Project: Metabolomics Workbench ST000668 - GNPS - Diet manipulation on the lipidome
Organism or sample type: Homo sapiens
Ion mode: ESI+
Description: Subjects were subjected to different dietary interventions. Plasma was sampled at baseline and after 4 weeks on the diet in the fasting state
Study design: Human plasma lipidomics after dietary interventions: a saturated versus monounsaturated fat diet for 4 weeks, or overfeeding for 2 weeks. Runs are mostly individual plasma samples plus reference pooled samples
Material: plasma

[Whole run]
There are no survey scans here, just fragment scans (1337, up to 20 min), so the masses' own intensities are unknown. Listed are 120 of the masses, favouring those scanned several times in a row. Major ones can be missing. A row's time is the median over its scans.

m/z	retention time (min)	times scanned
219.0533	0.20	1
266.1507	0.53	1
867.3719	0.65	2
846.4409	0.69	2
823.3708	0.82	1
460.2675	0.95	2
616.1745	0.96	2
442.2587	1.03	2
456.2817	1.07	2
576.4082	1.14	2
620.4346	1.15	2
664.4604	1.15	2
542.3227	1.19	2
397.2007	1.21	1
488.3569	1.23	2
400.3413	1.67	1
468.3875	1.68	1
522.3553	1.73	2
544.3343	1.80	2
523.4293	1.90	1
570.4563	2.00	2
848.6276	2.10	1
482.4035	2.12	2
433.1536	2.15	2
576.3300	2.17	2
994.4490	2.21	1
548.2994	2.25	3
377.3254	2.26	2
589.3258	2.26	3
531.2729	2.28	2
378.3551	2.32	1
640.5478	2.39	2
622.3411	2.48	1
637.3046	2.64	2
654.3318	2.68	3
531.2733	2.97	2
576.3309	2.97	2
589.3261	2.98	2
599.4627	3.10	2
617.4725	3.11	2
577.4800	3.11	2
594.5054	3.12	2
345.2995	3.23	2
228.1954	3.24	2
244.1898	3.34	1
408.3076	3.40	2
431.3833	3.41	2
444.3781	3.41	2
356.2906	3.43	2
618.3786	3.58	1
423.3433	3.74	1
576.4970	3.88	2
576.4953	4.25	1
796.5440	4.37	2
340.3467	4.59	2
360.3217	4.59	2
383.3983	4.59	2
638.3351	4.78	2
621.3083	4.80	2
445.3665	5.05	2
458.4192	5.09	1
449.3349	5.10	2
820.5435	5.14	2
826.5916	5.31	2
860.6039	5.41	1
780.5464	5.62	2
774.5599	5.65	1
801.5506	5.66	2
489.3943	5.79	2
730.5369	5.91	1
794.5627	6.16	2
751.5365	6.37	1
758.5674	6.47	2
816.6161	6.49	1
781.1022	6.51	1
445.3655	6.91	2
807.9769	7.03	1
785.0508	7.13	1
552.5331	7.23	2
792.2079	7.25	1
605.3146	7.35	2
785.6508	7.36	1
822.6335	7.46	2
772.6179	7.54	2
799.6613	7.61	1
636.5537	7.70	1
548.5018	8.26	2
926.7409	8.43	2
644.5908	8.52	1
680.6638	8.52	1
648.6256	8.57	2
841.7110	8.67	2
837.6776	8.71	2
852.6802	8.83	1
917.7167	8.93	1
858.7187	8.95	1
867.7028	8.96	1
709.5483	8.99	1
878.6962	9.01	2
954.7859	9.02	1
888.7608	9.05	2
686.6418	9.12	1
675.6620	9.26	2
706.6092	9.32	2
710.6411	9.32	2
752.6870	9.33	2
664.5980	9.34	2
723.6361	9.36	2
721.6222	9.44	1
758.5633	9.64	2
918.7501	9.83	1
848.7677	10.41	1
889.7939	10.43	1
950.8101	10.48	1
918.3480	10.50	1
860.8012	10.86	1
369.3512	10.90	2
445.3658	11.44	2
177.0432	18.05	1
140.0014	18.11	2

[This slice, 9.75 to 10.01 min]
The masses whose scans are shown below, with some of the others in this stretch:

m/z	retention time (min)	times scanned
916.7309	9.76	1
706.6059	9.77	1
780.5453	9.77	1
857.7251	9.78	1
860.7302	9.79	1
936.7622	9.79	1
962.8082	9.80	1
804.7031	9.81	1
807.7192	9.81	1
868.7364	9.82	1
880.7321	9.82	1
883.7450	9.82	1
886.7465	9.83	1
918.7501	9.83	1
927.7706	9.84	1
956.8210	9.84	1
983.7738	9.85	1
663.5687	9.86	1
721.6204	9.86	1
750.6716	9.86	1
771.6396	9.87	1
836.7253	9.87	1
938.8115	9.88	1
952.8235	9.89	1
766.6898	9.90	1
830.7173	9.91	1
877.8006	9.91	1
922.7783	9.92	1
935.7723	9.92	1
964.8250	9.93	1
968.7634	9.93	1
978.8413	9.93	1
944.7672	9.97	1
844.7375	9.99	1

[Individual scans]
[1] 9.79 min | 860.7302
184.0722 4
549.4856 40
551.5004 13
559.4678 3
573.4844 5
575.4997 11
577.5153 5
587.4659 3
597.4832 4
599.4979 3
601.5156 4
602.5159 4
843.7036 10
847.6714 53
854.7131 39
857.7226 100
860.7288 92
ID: Ion formula probably C53H98NO7+. Another ion of the same compound would help confirm this. Some main peaks are unassigned, so the spectrum may be mixed.

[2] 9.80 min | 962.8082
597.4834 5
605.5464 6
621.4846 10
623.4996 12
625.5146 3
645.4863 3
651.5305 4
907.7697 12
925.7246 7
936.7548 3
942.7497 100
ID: Ion formula probably C62H108NO6+. A better scan would help confirm this. Some main peaks are unassigned, so the spectrum may be mixed.

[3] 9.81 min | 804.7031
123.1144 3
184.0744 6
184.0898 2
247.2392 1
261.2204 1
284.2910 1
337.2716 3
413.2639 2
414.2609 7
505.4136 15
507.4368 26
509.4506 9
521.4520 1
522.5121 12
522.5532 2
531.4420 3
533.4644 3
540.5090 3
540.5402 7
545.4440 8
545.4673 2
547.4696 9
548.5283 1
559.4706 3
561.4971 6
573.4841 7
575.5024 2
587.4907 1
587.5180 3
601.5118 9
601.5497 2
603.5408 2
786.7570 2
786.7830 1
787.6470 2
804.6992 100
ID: Level 4: C50H94NO6+.
Annotated peaks: 337.2716 C21H37O3+; 505.4136 C31H55NO4+•; 531.4420 C34H59O4+; 545.4440 C34H59NO4+•; 547.4696 C35H63O4+; 559.4706 C36H63O4+; 573.4841 C37H65O4+; 575.5024 C37H67O4+; 804.6992 C50H94NO6+ precursor

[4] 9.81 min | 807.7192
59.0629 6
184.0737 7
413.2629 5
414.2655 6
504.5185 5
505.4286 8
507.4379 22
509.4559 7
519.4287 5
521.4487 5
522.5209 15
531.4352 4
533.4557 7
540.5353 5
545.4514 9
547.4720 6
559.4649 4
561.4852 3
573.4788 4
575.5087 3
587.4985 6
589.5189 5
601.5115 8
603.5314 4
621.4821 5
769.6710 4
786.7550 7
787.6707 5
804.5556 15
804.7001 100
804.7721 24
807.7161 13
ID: Ion formula probably C49H95N2O6+. Another ion of the same compound would help confirm this.

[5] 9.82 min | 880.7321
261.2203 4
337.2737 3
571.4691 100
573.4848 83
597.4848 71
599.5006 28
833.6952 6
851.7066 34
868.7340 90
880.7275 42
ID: Composition C56H98NO6+; not identified further. (p = 0.92). Class: Glycerolipids.
Annotated peaks: 261.2203 C18H29O+; 571.4691 C37H63O4+; 573.4848 C37H65O4+; 597.4848 C39H65O4+; 599.5006 C39H67O4+

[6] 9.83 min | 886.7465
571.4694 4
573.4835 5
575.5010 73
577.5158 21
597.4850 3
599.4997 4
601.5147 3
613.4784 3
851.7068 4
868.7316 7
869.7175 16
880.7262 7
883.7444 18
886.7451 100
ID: Ion formula probably C55H100NO7+.
Annotated peaks: 571.4694 C37H63O4+; 575.5010 C37H67O4+; 577.5158 C37H69O4+; 597.4850 C39H65O4+; 599.4997 C39H67O4+; 869.7175 C55H97O7+; 886.7451 C55H100NO7+ precursor

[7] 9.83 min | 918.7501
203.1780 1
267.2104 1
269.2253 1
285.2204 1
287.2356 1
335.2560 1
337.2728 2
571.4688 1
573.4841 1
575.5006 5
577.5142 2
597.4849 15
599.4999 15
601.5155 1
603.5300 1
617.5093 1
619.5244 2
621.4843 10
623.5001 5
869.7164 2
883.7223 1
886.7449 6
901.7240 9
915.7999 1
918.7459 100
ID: [M+NH4]+ of TG 56:9, C59H96O6 (rule-based lipid annotation). Only the total of carbons and double bonds is known.
Annotated peaks: 285.2204 C20H29O+; 287.2356 C20H31O+; 335.2560 C21H35O3+; 337.2728 C21H37O3+; 573.4841 C37H65O4+; 575.5006 C37H67O4+; 597.4849 C39H65O4+; 599.4999 C39H67O4+; 601.5155 C39H69O4+; 621.4843 C41H65O4+; 623.5001 C41H67O4+; 901.7240 C59H97O6+; 918.7459 C59H100NO6+ precursor

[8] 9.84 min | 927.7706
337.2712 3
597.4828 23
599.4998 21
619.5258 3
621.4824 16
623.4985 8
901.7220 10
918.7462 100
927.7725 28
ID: Ion formula probably C57H103N2O7+. Another ion of the same compound would help confirm this. Some main peaks are unassigned, so the spectrum may be mixed.

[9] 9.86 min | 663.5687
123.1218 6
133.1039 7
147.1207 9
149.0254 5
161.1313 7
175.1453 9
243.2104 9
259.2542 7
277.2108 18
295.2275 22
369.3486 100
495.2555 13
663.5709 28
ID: Composition C45H75O3+; not identified further. A better scan would help confirm this.

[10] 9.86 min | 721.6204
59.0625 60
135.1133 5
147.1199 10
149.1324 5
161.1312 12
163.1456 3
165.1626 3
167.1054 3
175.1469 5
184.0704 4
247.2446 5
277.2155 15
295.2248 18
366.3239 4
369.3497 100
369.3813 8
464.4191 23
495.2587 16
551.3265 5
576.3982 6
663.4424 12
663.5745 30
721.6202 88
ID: Ion formula probably C47H81N2O3+. Another ion of the same compound would help confirm this. (p = 0.83).
Annotated peaks: 135.1133 C5H15N2O2+; 149.1324 C11H17+; 277.2155 C18H29O2+; 369.3497 C27H45+; 663.5745 C45H75O3+; 721.6202 C47H81N2O3+ precursor

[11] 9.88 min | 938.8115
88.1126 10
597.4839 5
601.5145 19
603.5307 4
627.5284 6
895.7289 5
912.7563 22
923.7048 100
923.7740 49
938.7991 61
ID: Ion formula probably C60H108NO6+. A better scan would help confirm this. Some main peaks are unassigned, so the spectrum may be mixed.

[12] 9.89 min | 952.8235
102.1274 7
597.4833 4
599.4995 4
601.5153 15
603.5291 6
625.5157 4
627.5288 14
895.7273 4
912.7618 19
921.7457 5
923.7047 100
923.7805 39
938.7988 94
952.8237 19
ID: Ion formula probably C61H110NO6+. Some main peaks are unassigned, so the spectrum may be mixed.

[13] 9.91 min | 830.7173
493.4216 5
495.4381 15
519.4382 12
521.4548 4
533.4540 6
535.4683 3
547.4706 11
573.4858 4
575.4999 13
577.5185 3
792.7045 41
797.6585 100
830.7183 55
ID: Ion formula probably C52H96NO6+. A better scan would help confirm this.

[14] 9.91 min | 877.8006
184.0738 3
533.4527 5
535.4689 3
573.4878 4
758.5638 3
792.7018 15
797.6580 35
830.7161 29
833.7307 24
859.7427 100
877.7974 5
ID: Ion formula probably C55H106NO6+. What was isolated is the M+1 isotope of that ion.

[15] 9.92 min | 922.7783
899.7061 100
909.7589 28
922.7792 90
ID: Ion formula probably C59H104NO6+. A better scan would help confirm this. Some main peaks are unassigned, so the spectrum may be mixed.

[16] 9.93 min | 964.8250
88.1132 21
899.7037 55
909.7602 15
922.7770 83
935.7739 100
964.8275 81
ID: Ion formula probably C62H110NO6+. A better scan would help confirm this.

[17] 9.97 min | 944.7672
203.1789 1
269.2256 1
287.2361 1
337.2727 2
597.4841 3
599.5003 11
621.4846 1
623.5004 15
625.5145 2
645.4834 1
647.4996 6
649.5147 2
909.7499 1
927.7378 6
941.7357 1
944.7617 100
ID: Level 3: TG 58:10 | C61H98O6 | [M+NH4]+. Only the total of carbons and double bonds is known.
Annotated peaks: 203.1789 C15H23+; 269.2256 C20H29+; 287.2361 C20H31O+; 337.2727 C21H37O3+; 597.4841 C39H65O4+; 599.5003 C39H67O4+; 621.4846 C41H65O4+; 623.5004 C41H67O4+; 647.4996 C43H67O4+; 927.7378 C61H99O6+; 944.7617 C61H102NO6+ precursor

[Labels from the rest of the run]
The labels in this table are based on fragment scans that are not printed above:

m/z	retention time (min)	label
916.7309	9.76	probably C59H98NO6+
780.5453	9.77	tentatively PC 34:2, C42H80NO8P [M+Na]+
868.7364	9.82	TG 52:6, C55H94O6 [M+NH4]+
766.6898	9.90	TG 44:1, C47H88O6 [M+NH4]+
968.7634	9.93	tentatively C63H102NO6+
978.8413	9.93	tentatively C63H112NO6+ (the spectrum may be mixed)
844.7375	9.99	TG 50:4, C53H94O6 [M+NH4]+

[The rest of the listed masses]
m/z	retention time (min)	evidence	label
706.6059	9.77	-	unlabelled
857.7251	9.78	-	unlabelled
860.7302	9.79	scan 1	tentatively C53H98NO7+ (the spectrum may be mixed)
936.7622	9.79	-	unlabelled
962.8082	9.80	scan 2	tentatively C62H108NO6+ (the spectrum may be mixed)
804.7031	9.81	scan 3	C50H94NO6+
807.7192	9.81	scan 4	tentatively C49H95N2O6+
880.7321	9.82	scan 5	C56H98NO6+
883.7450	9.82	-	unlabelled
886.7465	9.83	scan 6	tentatively C55H100NO7+
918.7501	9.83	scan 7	TG 56:9, C59H96O6 [M+NH4]+
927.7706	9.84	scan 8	tentatively C57H103N2O7+ (the spectrum may be mixed)
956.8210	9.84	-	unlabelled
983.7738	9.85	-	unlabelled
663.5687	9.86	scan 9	probably C45H75O3+
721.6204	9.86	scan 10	tentatively C47H81N2O3+
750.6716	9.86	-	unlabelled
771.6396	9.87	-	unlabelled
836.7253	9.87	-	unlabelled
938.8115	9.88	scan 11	tentatively C60H108NO6+ (the spectrum may be mixed)
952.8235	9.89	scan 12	tentatively C61H110NO6+ (the spectrum may be mixed)
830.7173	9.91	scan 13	tentatively C52H96NO6+
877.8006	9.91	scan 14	perhaps an isotope peak of C55H106NO6+
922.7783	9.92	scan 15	tentatively C59H104NO6+ (the spectrum may be mixed)
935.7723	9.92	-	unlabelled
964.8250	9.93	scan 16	tentatively C62H110NO6+
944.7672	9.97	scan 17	TG 58:10, C61H98O6 [M+NH4]+